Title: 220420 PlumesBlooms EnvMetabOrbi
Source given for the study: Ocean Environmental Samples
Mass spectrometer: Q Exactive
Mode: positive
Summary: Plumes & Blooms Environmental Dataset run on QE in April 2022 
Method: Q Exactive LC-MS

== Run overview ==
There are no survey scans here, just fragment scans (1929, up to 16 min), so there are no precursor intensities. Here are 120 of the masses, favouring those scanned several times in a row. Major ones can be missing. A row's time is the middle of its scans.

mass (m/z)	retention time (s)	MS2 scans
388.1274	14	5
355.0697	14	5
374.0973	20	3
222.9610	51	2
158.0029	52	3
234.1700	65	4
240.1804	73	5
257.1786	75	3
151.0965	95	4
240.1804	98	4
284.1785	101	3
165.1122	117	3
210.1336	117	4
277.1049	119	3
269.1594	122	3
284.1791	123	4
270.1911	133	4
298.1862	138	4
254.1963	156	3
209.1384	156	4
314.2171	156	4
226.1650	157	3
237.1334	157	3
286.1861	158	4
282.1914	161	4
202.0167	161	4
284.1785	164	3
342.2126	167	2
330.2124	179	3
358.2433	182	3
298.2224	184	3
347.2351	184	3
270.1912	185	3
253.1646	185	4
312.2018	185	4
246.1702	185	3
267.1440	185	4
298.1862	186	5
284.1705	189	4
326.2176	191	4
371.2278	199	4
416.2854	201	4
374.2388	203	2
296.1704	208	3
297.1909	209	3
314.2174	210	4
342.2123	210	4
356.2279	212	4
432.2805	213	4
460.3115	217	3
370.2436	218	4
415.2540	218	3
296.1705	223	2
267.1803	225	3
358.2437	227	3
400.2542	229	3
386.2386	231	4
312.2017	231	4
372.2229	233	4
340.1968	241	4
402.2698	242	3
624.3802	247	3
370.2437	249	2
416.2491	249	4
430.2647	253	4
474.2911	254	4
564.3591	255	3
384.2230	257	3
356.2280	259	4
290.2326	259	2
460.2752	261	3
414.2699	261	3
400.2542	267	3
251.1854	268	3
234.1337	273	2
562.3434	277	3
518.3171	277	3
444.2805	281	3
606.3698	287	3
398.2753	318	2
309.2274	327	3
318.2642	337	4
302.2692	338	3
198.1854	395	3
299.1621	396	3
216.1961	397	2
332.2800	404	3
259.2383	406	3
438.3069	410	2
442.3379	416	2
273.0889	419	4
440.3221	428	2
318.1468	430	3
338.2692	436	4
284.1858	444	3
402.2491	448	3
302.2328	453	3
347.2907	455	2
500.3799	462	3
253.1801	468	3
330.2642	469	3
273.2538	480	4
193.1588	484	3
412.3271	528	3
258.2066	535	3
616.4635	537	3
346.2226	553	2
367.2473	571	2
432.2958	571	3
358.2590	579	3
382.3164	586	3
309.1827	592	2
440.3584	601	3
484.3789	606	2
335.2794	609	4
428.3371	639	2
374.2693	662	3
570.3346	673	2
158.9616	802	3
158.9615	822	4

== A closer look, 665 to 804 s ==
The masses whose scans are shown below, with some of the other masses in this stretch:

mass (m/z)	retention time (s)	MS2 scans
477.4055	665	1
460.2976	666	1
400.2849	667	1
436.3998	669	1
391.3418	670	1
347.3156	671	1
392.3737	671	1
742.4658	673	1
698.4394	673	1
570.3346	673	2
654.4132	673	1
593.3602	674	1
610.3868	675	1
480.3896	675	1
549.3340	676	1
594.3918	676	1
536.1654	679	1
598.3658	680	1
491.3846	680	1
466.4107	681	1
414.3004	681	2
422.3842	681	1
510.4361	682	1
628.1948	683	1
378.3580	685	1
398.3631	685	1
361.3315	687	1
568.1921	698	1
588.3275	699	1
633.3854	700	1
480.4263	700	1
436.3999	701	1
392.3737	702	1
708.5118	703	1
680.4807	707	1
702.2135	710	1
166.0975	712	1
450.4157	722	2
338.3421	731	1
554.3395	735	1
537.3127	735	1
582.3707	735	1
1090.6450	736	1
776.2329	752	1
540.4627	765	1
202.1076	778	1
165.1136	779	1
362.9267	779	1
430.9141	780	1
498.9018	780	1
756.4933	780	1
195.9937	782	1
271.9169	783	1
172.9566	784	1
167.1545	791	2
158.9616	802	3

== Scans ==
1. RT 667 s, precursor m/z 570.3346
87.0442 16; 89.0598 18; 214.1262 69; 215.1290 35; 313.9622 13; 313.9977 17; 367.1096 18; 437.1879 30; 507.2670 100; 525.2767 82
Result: Neutral losses: C2H7N to 525.2767. Small ions: 89.0598 C4H9O2+, 87.0442 C4H7O2+.

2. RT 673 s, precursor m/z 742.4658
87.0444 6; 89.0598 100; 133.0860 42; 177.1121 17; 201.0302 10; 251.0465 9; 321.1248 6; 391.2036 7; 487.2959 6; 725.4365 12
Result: Small ions: 89.0598 C4H9O2+, 87.0444 C4H7O2+.

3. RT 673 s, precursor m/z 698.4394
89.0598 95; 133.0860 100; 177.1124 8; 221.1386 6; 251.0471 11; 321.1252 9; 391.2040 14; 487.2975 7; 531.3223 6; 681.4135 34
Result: Neutral losses: NH3 to 681.4135. Tentative formulas, best first: C37H65NO9P+ 0.89. Assuming C37H65NO9P+: peaks explained: 681.4135 C37H62O9P+, 391.2040 C22H32O4P+, 321.1252 C17H22O4P+, 251.0471 C12H12O4P+.

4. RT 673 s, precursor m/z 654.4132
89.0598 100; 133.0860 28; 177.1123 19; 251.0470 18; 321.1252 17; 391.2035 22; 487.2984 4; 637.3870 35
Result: Neutral losses: NH3 to 637.3870. Small ions: 89.0598 C4H9O2+.

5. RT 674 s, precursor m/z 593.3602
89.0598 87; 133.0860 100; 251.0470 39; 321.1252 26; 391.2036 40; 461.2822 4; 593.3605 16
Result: Small ions: 89.0598 C4H9O2+.

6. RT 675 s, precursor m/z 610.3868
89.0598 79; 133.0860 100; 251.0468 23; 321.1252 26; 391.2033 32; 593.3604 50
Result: Neutral losses: NH3 to 593.3604. Tentative formulas, best first: C33H57NO7P+ 0.85. Assuming C33H57NO7P+: fragments: 593.3604 C33H54O7P+, 391.2033 C22H32O4P+, 321.1252 C17H22O4P+, 251.0468 C12H12O4P+.

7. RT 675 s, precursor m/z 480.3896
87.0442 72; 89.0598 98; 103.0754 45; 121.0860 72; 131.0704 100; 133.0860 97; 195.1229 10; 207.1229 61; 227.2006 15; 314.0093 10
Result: C25H54NO7+; most likely C25H50O7 as [M+NH4]+. No structure assigned. Confidence 0.94.
Fragment ions: 87.0442 C4H7O2+; 103.0754 C5H11O2+; 121.0860 C5H13O3+; 131.0704 C6H11O3+; 195.1229 C8H19O5+; 207.1229 C9H19O5+; 227.2006 C14H27O2+

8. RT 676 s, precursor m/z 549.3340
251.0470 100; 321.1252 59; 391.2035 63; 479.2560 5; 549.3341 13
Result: Tentative formulas, best first: C31H50O6P+ 0.88. Top candidate: [M+H]+ of C31H49O6P. Assuming C31H50O6P+: fragment formulas: 479.2560 C26H40O6P+, 391.2035 C22H32O4P+, 321.1252 C17H22O4P+, 251.0470 C12H12O4P+.

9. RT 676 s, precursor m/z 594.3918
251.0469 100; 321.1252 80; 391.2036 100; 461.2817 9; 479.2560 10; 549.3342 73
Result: Neutral losses: C2H7N to 549.3342. Tentative formulas, best first: C33H57NO6P+ 0.71. Top candidate: [M+H]+ of C33H56NO6P. Assuming C33H57NO6P+: assigned ions: 549.3342 C31H50O6P+, 479.2560 C26H40O6P+, 461.2817 C27H42O4P+, 391.2036 C22H32O4P+, 321.1252 C17H22O4P+, 251.0469 C12H12O4P+.

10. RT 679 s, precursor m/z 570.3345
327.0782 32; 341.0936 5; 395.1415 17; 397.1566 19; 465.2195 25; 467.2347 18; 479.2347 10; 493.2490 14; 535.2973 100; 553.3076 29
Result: Neutral losses: NH3 to 553.3076, H2O + NH3 to 535.2973.

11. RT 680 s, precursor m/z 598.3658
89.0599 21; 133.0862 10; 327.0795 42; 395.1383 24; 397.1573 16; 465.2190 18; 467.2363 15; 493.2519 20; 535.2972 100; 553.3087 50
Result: Neutral losses: C2H7N to 553.3087. Small ions: 89.0599 C4H9O2+.

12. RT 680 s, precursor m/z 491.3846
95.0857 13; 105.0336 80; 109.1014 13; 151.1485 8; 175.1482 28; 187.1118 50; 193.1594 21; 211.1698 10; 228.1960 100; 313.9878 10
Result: Best ion formula, uncertain: C29H51N2O4+. Confidence 0.57.
Fragment ions: 95.0857 C7H11+; 105.0336 C7H5O+; 109.1014 C8H13+; 151.1485 C11H19+; 175.1482 C13H19+; 187.1118 C13H15O+; 193.1594 C13H21O+; 211.1698 C13H23O2+; 228.1960 C13H26NO2+

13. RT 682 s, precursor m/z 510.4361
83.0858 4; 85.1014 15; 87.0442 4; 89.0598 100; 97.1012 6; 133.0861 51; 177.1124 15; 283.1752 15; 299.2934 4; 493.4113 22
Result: Tentatively CCCCCCCCCCCCCCCOCCOCCOCCOCCOCCOCCO or a related isomer (C27H56O7, [M+NH4]+). Confidence 0.50.
Fragment ions: 83.0858 C6H11+; 85.1014 C6H13+; 87.0442 C4H7O2+; 97.1012 C7H13+; 283.1752 C12H27O7+; 493.4113 C27H57O7+ loss of NH3

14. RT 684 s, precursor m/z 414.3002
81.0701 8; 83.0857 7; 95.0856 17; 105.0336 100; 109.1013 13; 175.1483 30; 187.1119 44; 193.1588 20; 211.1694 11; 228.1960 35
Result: The ion is C26H40NO3+. Confidence 0.99.
Fragment ions: 81.0701 C6H9+; 83.0857 C6H11+; 95.0856 C7H11+; 105.0336 C7H5O+; 109.1013 C8H13+; 175.1483 C13H19+; 187.1119 C13H15O+; 193.1588 C13H21O+; 211.1694 C13H23O2+; 228.1960 C13H26NO2+ loss of C13H14O

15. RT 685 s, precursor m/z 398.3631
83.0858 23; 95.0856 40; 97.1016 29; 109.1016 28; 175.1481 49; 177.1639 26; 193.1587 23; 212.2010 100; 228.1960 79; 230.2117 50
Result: Best ion formula, uncertain: C24H48NO3+. Confidence 0.72.
Fragment ions: 83.0858 C6H11+; 95.0856 C7H11+; 97.1016 C7H13+; 109.1016 C8H13+; 175.1481 C13H19+; 177.1639 C13H21+; 193.1587 C13H21O+; 212.2010 C13H26NO+ loss of C11H22O2; 228.1960 C13H26NO2+ loss of C11H22O; 230.2117 C13H28NO2+ loss of C11H20O

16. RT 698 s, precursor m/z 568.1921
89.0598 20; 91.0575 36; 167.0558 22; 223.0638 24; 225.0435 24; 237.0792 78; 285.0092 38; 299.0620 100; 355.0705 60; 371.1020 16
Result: Small ions: 89.0598 C4H9O2+.

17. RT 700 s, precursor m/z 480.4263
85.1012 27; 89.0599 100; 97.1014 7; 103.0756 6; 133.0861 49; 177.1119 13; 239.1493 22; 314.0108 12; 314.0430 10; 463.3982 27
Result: Tentatively 2-[2-[2-[2-(2-hexadecoxyethoxy)ethoxy]ethoxy]ethoxy]ethanol, CCCCCCCCCCCCCCCCOCCOCCOCCOCCOCCO or a related isomer (C26H54O6, [M+NH4]+). Confidence 0.67. Class: Organooxygen compounds.
Fragment ions: 85.1012 C6H13+; 97.1014 C7H13+; 103.0756 C5H11O2+; 239.1493 C10H23O6+

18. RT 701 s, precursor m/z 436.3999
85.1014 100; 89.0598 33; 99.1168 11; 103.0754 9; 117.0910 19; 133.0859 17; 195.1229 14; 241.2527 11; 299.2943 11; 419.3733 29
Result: C24H54NO5+; most likely C24H50O5 as [M+NH4]+. No structure assigned. Confidence 0.96.
Chance of each structure for C24H50O5 [M+NH4]+: 7% CCCCCCCCCCCCCOCC(C)OCC(C)OCC(C)OCCO (in silico); 6% CCCCCCCCCCCCCOCC(C)OCC(C)OCCOCCOC (in silico); 87% other
Fragment ions: 85.1014 C6H13+; 99.1168 C7H15+; 103.0754 C5H11O2+; 117.0910 C6H13O2+; 195.1229 C8H19O5+; 419.3733 C24H51O5+ loss of NH3

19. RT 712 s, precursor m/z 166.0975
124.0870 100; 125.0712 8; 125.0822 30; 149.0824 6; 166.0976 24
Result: C8H12N3O+; most likely C8H11N3O as [M+H]+. No structure assigned. Confidence 0.99. Class: Organonitrogen compounds.
Chance of each structure for C8H11N3O [M+H]+: 8% N-(2,5-dimethylpyrimidin-4-yl)acetamide, CC(=O)Nc1nc(C)ncc1C (in silico); 6% N-(2,6-dimethylpyrimidin-4-yl)acetamide, CC(=O)Nc1cc(C)nc(C)n1 (in silico); 6% N-(4,6-dimethylpyrimidin-2-yl)acetamide, CC(=O)Nc1nc(C)cc(C)n1; 80% other
Fragment ions: 124.0870 C6H10N3+ loss of C2H2O; 125.0712 C6H9N2O+ loss of C2H3N; 166.0976 precursor

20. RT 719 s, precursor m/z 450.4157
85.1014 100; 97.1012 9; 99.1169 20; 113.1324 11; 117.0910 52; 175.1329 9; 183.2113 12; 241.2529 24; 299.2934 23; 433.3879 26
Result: C25H56NO5+; most likely C25H52O5 as [M+NH4]+. No structure assigned. Confidence 0.97.
Chance of each structure for C25H52O5 [M+NH4]+: 17% CCCCCCCCCCCCCOCC(C)OCC(C)OCC(C)OCC(C)O (in silico); 3% CC(C)CCCCCCCCCCOCC(C)OCC(C)OCC(C)OCC(C)O (in silico); 80% other
Fragment ions: 85.1014 C6H13+; 97.1012 C7H13+; 99.1169 C7H15+; 113.1324 C8H17+; 117.0910 C6H13O2+; 175.1329 C9H19O3+; 183.2113 C13H27+; 241.2529 C16H33O+; 433.3879 C25H53O5+ loss of NH3

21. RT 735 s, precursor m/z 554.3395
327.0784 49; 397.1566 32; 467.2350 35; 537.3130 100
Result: Best ion formula, uncertain: C33H49NO4P+. Confidence 0.73.
Chance of each structure for C33H45O4P [M+NH4]+: 46% tris[4-(2-methylbutan-2-yl)phenyl] phosphate, CCC(C)(C)c1ccc(OP(=O)(Oc2ccc(C(C)(C)CC)cc2)Oc2ccc(C(C)(C)CC)cc2)cc1; 5% tris(4-pentylphenyl) phosphate, CCCCCc1ccc(OP(=O)(Oc2ccc(CCCCC)cc2)Oc2ccc(CCCCC)cc2)cc1; 49% other
Fragment ions: 327.0784 C18H16O4P+; 397.1566 C23H26O4P+ loss of C10H23N; 467.2350 C28H36O4P+ loss of C5H13N; 537.3130 C33H46O4P+ loss of NH3

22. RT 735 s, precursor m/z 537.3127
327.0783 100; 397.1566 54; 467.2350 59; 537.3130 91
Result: C33H46O4P+; most likely C33H45O4P as [M+H]+. No structure assigned. Confidence 0.79.
Chance of each structure for C33H45O4P [M+H]+: 49% tris[4-(2-methylbutan-2-yl)phenyl] phosphate, CCC(C)(C)c1ccc(OP(=O)(Oc2ccc(C(C)(C)CC)cc2)Oc2ccc(C(C)(C)CC)cc2)cc1; 3% tris[2-(2-methylbutan-2-yl)phenyl] phosphate, CCC(C)(C)c1ccccc1OP(=O)(Oc1ccccc1C(C)(C)CC)Oc1ccccc1C(C)(C)CC; 3% tris(4-pentan-3-ylphenyl) phosphate, CCC(CC)c1ccc(OP(=O)(Oc2ccc(C(CC)CC)cc2)Oc2ccc(C(CC)CC)cc2)cc1; 45% other
Fragment ions: 327.0783 C18H16O4P+; 397.1566 C23H26O4P+ loss of C10H20; 467.2350 C28H36O4P+ loss of C5H10; 537.3130 precursor

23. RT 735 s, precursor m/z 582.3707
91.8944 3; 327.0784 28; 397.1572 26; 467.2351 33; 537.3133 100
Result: Neutral losses: C2H7N to 537.3133. Tentative formulas, best first: C35H53NO4P+ 0.21.

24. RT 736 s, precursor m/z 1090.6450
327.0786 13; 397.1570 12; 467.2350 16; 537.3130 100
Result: Elutes with scan 22, and the two masses fit one molecule, C33H45O4P, as [M+H]+ there and [2M+NH4]+ here. So this ion is probably C66H94NO8P2+.

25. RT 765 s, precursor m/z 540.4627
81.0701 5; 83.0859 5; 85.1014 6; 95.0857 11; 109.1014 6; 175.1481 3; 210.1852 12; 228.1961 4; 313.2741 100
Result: Best ion formula, uncertain: C32H62NO5+. Confidence 0.65.
Fragment ions: 81.0701 C6H9+; 83.0859 C6H11+; 85.1014 C6H13+; 95.0857 C7H11+; 109.1014 C8H13+; 210.1852 C13H24NO+; 313.2741 C19H37O3+

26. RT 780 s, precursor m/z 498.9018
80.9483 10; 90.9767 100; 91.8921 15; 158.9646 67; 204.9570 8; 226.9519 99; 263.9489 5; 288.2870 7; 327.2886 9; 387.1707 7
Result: Likely salt cluster ion. Confidence 0.96.

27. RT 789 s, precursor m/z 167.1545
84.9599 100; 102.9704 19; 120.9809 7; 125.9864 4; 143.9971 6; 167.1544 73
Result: Best ion formula, uncertain: C10H19N2+. The call may need more than this one scan. Some main peaks are unassigned, so the spectrum may be mixed.

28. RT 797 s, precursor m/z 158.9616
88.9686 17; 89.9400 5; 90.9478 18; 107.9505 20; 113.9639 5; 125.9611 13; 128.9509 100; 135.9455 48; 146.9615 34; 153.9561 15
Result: Likely salt cluster ion. Confidence 0.80.

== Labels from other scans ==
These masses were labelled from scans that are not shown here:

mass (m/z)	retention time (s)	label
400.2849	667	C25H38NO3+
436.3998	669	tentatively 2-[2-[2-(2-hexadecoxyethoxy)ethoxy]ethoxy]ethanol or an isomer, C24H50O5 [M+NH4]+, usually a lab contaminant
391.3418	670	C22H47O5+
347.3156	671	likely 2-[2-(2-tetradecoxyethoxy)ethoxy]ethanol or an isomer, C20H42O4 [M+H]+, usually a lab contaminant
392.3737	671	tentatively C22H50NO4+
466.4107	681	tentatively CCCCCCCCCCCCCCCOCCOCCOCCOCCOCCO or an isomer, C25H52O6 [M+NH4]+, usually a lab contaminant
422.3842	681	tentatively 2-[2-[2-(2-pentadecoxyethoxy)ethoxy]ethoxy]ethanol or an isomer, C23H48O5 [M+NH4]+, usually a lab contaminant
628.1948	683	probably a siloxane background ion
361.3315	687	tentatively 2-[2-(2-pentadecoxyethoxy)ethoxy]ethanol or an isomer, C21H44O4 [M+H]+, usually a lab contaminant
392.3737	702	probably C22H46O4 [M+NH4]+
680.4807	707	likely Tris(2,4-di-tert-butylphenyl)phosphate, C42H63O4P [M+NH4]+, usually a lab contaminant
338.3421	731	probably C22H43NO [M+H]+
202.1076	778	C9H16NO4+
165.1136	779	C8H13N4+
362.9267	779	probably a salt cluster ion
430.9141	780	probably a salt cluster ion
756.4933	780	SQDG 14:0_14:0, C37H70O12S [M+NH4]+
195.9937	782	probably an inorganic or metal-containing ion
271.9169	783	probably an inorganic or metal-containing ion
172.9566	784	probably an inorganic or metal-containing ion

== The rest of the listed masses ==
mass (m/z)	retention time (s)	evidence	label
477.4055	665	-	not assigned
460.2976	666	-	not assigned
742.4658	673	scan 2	not assigned
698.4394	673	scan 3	not assigned
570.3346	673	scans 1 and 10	not assigned
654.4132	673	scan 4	not assigned
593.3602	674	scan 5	not assigned
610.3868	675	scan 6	not assigned
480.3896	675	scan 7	probably C25H50O7 [M+NH4]+
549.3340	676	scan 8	not assigned
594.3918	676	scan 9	not assigned
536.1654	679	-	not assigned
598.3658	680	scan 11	not assigned
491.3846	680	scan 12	tentatively C29H51N2O4+
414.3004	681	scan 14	C26H40NO3+
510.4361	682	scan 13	tentatively CCCCCCCCCCCCCCCOCCOCCOCCOCCOCCOCCO or an isomer, C27H56O7 [M+NH4]+, usually a lab contaminant
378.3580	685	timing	probably [M+NH4]+ of the molecule that gives 361.3315 (tentatively 2-[2-(2-pentadecoxyethoxy)ethoxy]ethanol or an isomer), usually a lab contaminant
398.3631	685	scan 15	tentatively C24H48NO3+
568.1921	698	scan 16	not assigned
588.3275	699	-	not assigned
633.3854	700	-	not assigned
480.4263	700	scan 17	tentatively 2-[2-[2-[2-(2-hexadecoxyethoxy)ethoxy]ethoxy]ethoxy]ethanol or an isomer, C26H54O6 [M+NH4]+, usually a lab contaminant
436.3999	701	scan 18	probably C24H50O5 [M+NH4]+
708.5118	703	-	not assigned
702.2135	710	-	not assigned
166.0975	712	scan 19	probably C8H11N3O [M+H]+
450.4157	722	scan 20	probably C25H52O5 [M+NH4]+
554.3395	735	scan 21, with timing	probably [M+NH4]+ of the molecule that gives 537.3127 (C33H45O4P)
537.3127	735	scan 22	probably C33H45O4P [M+H]+
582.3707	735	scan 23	not assigned
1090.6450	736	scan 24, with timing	probably [2M+NH4]+ of the molecule that gives 537.3127 (C33H45O4P)
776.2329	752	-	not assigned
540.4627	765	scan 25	tentatively C32H62NO5+
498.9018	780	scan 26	probably a salt cluster ion
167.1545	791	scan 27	tentatively C10H19N2+ (the spectrum may be mixed)
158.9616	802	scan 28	probably a salt cluster ion

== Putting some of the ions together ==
- At 687 s, 2 masses probably come from one molecule, tentatively 2-[2-(2-pentadecoxyethoxy)ethoxy]ethanol or an isomer (C21H44O4), usually a lab contaminant: 361.3315 [M+H]+ and 378.3580 [M+NH4]+.
- At 735 s, 3 masses probably come from one molecule, C33H45O4P: 537.3127 [M+H]+, 554.3395 [M+NH4]+ and 1090.6450 [2M+NH4]+.